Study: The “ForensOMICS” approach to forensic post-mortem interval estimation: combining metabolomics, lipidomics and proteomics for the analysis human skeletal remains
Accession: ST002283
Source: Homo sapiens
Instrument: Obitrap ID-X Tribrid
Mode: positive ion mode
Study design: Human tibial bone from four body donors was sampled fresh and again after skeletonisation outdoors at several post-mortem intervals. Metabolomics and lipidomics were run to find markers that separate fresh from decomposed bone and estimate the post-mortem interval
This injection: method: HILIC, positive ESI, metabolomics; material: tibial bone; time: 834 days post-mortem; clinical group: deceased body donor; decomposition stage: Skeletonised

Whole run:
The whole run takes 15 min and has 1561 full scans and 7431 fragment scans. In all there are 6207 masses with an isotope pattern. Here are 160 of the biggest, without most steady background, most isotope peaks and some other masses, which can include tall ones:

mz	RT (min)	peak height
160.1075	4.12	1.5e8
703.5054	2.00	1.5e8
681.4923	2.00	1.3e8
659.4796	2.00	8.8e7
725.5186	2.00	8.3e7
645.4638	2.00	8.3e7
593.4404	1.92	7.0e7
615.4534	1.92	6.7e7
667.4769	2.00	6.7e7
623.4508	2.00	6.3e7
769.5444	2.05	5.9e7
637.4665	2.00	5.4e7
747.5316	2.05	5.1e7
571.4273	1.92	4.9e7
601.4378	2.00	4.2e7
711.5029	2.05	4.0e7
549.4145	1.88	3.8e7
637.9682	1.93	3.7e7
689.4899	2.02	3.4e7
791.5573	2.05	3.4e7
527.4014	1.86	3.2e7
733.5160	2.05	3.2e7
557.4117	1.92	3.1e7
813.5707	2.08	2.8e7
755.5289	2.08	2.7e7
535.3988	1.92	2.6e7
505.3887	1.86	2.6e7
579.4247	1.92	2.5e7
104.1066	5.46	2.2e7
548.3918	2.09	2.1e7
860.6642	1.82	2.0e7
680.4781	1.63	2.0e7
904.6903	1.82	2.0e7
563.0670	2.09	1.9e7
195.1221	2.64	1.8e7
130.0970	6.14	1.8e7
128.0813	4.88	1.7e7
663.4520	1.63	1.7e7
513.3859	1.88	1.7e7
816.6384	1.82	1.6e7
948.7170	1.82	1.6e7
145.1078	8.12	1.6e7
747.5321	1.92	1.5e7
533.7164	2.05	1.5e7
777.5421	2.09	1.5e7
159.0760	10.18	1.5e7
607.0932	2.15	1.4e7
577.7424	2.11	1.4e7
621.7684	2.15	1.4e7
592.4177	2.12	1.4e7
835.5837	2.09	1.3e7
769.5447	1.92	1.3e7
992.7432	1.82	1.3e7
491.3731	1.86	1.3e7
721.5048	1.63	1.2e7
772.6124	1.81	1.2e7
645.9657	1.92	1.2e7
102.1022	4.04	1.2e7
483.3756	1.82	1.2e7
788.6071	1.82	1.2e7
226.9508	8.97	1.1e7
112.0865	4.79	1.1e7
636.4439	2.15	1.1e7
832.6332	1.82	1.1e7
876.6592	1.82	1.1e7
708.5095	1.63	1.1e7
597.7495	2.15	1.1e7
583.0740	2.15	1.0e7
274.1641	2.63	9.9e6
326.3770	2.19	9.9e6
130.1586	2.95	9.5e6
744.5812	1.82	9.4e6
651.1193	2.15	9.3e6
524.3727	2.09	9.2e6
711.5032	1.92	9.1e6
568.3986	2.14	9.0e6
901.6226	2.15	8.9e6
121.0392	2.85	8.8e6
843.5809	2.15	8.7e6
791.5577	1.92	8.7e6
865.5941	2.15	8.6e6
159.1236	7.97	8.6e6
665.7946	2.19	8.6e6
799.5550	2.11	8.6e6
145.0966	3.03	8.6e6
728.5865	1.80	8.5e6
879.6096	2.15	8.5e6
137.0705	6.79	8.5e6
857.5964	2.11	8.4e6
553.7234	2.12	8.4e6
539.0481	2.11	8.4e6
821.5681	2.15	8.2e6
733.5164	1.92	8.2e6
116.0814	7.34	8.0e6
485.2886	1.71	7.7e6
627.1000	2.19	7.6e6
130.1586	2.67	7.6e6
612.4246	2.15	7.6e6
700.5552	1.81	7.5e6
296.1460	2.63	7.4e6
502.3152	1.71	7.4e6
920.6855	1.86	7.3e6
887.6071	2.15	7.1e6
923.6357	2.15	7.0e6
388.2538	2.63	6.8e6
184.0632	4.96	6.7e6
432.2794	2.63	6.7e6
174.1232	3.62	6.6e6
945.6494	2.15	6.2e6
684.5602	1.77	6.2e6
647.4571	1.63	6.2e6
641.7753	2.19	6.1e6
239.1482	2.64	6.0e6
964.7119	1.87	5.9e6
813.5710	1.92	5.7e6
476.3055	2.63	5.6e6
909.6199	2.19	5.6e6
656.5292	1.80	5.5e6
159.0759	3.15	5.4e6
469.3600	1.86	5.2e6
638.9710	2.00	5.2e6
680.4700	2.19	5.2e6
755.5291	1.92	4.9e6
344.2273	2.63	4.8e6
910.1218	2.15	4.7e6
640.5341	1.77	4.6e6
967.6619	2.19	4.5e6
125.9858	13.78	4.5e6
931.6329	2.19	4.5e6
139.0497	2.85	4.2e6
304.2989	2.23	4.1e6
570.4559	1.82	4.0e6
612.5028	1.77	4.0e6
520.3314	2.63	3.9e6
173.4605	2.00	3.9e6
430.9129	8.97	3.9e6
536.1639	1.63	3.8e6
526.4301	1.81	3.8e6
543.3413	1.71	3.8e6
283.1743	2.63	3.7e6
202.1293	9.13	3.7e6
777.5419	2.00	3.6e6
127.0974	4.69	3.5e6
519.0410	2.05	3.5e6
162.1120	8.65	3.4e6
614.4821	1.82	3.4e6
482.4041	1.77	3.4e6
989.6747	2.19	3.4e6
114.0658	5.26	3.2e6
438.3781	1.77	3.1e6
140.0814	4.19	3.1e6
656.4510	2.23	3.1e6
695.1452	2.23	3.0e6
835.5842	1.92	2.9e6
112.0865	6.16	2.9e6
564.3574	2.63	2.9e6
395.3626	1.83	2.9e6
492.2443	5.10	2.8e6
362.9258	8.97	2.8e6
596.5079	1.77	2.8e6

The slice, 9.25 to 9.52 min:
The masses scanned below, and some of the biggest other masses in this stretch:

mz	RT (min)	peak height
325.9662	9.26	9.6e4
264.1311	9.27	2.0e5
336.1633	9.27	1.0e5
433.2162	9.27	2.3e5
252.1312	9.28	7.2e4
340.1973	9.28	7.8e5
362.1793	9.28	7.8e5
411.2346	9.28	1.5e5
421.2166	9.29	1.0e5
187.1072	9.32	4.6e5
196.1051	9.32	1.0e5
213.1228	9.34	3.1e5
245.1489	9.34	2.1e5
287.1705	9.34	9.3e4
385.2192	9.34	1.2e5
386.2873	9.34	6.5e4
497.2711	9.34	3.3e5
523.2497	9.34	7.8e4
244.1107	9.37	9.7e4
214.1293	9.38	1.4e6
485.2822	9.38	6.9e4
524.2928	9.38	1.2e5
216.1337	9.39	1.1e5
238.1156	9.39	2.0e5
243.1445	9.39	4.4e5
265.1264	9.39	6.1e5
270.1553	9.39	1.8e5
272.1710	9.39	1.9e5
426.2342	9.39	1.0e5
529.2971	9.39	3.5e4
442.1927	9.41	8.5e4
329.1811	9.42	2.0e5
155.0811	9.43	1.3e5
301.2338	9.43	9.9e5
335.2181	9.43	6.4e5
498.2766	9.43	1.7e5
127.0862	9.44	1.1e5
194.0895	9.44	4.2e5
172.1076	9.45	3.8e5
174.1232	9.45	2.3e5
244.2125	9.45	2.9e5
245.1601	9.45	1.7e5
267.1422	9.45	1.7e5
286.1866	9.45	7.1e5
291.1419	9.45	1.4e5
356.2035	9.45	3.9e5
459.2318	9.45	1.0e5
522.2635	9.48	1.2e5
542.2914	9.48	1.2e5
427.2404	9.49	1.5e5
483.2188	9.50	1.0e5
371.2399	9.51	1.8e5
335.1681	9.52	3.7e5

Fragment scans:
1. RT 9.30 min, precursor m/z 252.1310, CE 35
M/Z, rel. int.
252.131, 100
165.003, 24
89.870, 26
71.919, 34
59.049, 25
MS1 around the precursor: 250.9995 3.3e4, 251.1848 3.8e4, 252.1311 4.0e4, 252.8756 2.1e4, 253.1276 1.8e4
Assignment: Ion formula probably C10H19N3NaO3+. This ion alone may not settle the call.

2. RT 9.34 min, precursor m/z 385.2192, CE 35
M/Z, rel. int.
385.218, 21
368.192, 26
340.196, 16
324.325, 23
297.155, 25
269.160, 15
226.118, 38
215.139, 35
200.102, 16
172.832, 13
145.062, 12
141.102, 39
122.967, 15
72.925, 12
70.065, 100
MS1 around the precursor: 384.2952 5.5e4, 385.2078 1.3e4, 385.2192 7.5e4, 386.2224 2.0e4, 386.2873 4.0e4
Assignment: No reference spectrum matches. No confident formula. Neutral losses: NH3 to 368.192, CH3NO to 340.196.

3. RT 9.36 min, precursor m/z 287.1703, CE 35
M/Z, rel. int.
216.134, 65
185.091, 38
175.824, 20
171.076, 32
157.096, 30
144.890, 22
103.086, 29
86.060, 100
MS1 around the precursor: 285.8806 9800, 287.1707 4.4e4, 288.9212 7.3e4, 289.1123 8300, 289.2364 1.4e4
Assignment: Ion formula probably C12H23N4O4+. This ion alone may not settle the call. Confidence 0.57.
Fragment ions: m/z 216.134 C9H18N3O3+; m/z 185.091 C8H13N2O3+; m/z 171.076 C7H11N2O3+; m/z 157.096 C7H13N2O2+; m/z 103.086 C4H11N2O+; m/z 86.060 C4H8NO+

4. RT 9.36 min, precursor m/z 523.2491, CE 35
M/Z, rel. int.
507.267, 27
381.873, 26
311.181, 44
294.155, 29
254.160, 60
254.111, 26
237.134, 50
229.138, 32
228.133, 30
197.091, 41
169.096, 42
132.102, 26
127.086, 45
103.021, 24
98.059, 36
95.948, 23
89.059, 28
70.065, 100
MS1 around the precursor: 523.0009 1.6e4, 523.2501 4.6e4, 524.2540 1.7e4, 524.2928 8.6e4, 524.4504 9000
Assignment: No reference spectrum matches. No confident formula.

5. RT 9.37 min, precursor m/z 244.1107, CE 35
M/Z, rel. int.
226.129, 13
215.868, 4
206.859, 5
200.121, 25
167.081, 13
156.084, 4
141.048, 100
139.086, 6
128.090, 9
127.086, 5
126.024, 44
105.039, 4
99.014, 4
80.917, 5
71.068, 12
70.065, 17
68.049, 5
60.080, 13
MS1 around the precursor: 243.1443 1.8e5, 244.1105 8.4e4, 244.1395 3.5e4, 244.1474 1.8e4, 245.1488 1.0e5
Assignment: [M+H]+ of C10H17N3O2S, probably S-methyl-ergothioneine, CSc1ncc(CC(C(=O)[O-])[N+](C)(C)C)[nH]1. Confidence 0.78.
Fragment ions: m/z 200.121 C9H18N3S+; m/z 167.081 C8H11N2O2+; m/z 156.084 C8H14NS+; m/z 141.048 C6H9N2S+; m/z 139.086 C7H11N2O+; m/z 127.086 C6H11N2O+; m/z 126.024 C5H6N2S+•; m/z 70.065 C4H8N+; m/z 68.049 C4H6N+; m/z 60.080 C3H10N+ protonated trimethylamine
Candidates for C10H17N3O2S [M+H]+, with the chance of each: S-methyl-ergothioneine, CSc1ncc(CC(C(=O)[O-])[N+](C)(C)C)[nH]1 (78%); none of these (22%)

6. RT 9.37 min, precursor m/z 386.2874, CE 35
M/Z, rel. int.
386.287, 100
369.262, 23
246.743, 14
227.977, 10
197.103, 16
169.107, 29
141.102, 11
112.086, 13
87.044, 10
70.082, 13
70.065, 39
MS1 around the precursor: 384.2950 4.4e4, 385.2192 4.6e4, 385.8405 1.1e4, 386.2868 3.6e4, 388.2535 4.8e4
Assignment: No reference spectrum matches. No confident formula.

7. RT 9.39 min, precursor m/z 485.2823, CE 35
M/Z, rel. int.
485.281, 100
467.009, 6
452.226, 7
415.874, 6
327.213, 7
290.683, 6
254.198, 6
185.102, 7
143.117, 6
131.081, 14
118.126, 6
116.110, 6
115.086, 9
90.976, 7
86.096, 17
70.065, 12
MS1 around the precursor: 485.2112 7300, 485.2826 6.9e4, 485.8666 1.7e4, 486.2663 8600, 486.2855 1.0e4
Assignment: Ion formula probably C20H37N8O6+. This ion alone may not settle the call. Confidence 0.62.
Fragment ions: m/z 485.281 C20H37N8O6+ (precursor); m/z 327.213 C16H29N3O4+•; m/z 185.102 C7H13N4O2+; m/z 143.117 C7H15N2O+; m/z 131.081 C5H11N2O2+; m/z 115.086 C5H11N2O+; m/z 86.096 C5H12N+; m/z 70.065 C4H8N+

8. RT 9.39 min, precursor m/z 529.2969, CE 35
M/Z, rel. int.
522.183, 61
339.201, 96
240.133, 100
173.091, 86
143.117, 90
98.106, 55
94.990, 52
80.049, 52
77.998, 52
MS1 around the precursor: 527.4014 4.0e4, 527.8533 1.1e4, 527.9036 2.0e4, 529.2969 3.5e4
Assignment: C23H41N6O8+; most likely C23H40N6O8 as [M+H]+. No structure assigned. A better scan would help confirm this. Confidence 0.78.
Fragment ions: m/z 339.201 C16H27N4O4+; m/z 240.133 C11H18N3O3+; m/z 173.091 C7H13N2O3+; m/z 143.117 C7H15N2O+; m/z 80.049 C5H6N+; m/z 77.998 C4NO+

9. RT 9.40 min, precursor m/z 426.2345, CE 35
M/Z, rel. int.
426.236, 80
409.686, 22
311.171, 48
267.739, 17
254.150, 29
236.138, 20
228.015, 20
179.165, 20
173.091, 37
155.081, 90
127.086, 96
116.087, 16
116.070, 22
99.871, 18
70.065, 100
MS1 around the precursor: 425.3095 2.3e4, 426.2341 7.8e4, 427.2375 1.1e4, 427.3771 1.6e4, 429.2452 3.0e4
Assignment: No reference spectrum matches. No confident formula.

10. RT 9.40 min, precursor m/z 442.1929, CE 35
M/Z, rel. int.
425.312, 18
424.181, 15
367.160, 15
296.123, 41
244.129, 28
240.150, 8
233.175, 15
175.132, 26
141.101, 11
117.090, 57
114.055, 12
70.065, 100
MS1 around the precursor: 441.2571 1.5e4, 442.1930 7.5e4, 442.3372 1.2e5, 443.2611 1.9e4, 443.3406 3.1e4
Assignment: Likely metal adduct ion. Confidence 0.53. The spectrum may be mixed.

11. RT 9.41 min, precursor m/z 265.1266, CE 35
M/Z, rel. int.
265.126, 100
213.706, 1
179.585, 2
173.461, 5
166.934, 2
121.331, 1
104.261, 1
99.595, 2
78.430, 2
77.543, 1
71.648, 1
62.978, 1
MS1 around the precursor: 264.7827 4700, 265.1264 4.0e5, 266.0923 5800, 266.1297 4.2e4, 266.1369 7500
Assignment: Ion formula C10H18N4NaO3+; adduct and structure open. This ion alone may not settle the call.

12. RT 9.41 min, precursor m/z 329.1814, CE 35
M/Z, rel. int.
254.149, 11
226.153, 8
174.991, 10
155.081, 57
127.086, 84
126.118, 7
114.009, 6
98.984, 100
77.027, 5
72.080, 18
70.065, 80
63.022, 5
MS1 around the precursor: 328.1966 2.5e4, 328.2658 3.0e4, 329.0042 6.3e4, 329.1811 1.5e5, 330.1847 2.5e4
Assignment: C14H25N4O5+; most likely C14H24N4O5 as [M+H]+. No structure assigned. Confidence 0.99.
Fragment ions: m/z 254.149 C12H20N3O3+; m/z 226.153 C11H20N3O2+; m/z 155.081 C7H11N2O2+; m/z 127.086 C6H11N2O+; m/z 72.080 C4H10N+; m/z 70.065 C4H8N+; m/z 63.022 C5H3+
Candidates for C14H24N4O5 [M+H]+, with the chance of each: CC(C)C(NC(=O)C1CCCN1C(=O)CN)C(=O)NCC(=O)O (in silico) (19%); none of these (81%)

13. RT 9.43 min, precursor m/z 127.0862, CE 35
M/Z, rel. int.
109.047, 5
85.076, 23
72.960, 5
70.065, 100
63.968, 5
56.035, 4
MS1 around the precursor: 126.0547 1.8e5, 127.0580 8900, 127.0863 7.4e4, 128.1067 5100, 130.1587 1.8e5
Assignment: Ion formula C6H11N2O+; adduct and structure open. Confidence 0.93.
Fragment ions: m/z 85.076 C4H9N2+; m/z 70.065 C4H8N+

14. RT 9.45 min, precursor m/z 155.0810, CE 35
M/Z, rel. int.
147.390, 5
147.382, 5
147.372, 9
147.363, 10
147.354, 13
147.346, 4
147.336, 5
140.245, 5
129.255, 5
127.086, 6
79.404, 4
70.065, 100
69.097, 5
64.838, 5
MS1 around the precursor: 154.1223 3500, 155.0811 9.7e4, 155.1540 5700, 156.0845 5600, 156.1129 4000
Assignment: Ion formula C7H11N2O2+; adduct and structure open. Possibly formed in the source. Confidence 1.00.
Fragment ions: m/z 127.086 C6H11N2O+; m/z 70.065 C4H8N+

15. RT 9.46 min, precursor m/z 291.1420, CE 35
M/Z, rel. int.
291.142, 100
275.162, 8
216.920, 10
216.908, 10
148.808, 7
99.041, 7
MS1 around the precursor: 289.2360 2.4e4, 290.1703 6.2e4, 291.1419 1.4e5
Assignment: Ion formula C12H20N4NaO3+; adduct and structure open. This ion alone may not settle the call.

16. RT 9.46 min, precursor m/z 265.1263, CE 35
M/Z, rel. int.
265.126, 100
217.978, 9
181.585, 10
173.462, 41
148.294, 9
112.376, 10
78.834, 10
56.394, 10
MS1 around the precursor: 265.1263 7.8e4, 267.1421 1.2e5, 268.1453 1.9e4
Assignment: Ion formula C10H18N4NaO3+; adduct and structure open. This ion alone may not settle the call.

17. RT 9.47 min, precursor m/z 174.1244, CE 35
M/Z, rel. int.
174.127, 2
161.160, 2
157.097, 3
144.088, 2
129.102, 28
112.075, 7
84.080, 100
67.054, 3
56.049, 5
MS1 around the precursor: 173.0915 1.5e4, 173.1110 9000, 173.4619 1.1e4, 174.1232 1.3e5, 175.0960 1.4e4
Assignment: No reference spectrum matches. No confident formula. Neutral losses: CH3NO to 129.102.

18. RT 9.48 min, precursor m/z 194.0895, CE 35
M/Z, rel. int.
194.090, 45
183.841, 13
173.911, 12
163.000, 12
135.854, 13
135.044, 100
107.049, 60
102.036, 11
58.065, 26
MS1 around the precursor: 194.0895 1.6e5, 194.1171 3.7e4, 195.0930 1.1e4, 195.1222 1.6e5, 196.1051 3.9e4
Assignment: Ion formula probably C7H13N3NaO2+.

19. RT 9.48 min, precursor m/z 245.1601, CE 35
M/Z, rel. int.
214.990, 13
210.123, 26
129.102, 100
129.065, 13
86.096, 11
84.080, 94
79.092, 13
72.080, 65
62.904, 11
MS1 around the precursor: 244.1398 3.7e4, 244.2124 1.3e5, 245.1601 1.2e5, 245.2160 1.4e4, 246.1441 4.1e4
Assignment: Ion formula probably C10H21N4O3+. Confidence 0.83.
Fragment ions: m/z 210.123 C10H16N3O2+; m/z 129.102 C6H13N2O+; m/z 129.065 C5H9N2O2+; m/z 86.096 C5H12N+; m/z 84.080 C5H10N+; m/z 72.080 C4H10N+
Candidates for C10H20N4O3 [M+H]+, with the chance of each: NCCCCC(N)C(=O)NC(C=O)CC(N)=O (in silico) (7%); 2,6-diamino-N-[2-oxo-2-(2-oxoethylamino)ethyl]hexanamide, NCCCCC(N)C(=O)NCC(=O)NCC=O (6%); none of these (87%)

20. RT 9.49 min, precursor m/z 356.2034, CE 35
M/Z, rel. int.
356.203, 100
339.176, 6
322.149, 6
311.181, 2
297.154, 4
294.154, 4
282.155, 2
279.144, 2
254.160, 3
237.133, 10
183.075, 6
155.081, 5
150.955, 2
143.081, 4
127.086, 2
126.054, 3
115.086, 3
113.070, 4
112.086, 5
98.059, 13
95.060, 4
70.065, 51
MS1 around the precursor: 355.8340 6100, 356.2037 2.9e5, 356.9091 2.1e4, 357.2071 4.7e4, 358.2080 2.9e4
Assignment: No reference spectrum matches. Formula candidates: C22H30NOS+ 0.13. Neutral losses: NH3 to 339.176.

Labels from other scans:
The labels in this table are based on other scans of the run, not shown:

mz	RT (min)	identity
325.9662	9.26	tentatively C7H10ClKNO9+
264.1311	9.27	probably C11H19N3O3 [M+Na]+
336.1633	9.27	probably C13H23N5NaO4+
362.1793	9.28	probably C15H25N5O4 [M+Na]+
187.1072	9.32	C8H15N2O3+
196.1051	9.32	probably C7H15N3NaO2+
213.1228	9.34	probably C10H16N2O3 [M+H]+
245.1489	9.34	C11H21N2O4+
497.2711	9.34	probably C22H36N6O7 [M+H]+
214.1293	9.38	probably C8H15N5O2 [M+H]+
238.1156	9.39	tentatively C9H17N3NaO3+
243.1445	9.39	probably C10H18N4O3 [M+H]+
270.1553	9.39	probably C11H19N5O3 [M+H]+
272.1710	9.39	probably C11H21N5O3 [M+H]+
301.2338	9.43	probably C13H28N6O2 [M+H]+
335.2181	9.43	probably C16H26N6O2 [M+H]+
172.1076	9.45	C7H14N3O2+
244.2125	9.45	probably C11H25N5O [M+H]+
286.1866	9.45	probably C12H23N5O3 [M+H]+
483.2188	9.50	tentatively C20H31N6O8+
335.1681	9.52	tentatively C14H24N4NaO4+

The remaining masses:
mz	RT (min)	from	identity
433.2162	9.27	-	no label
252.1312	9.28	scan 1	tentatively C10H19N3NaO3+
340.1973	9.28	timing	probably [M+H]+ of the molecule that gives 362.1793 (C15H25N5O4)
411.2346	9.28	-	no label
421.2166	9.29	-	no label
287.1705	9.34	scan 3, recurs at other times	tentatively C12H23N4O4+ (perhaps background, or a peak's tail)
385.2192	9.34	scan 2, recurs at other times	no label (perhaps background, or a peak's tail)
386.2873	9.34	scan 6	no label
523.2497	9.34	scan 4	no label
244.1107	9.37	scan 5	likely S-methyl-ergothioneine, C10H17N3O2S [M+H]+
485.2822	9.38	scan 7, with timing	probably [2M+H]+ of the molecule that gives 243.1445 (C10H18N4O3)
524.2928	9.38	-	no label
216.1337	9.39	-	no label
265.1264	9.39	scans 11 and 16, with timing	probably [M+Na]+ of the molecule that gives 243.1445 (C10H18N4O3)
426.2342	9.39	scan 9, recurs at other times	no label (perhaps background, or a peak's tail)
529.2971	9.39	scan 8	probably C23H40N6O8 [M+H]+
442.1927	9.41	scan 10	probably a metal adduct ion
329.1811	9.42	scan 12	probably C14H24N4O5 [M+H]+
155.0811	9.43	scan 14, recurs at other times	C7H11N2O2+ (perhaps background, or a peak's tail)
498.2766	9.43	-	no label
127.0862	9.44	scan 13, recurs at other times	C6H11N2O+ (perhaps background, or a peak's tail)
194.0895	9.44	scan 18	tentatively C7H13N3NaO2+
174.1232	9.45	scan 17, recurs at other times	no label (perhaps background, or a peak's tail)
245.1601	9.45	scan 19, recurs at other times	tentatively C10H21N4O3+ (perhaps background, or a peak's tail)
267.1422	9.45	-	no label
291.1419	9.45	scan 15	probably C12H20N4NaO3+
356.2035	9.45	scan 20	no label
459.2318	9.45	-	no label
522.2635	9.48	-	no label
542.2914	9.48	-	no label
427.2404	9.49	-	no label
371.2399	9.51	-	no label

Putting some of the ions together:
- At 9.28 min, 2 masses probably come from one molecule, C15H25N5O4: 362.1793 [M+Na]+ and 340.1973 [M+H]+.
- At 9.39 min, 3 masses probably come from one molecule, C10H18N4O3: 243.1445 [M+H]+, 265.1264 [M+Na]+ and 485.2822 [2M+H]+.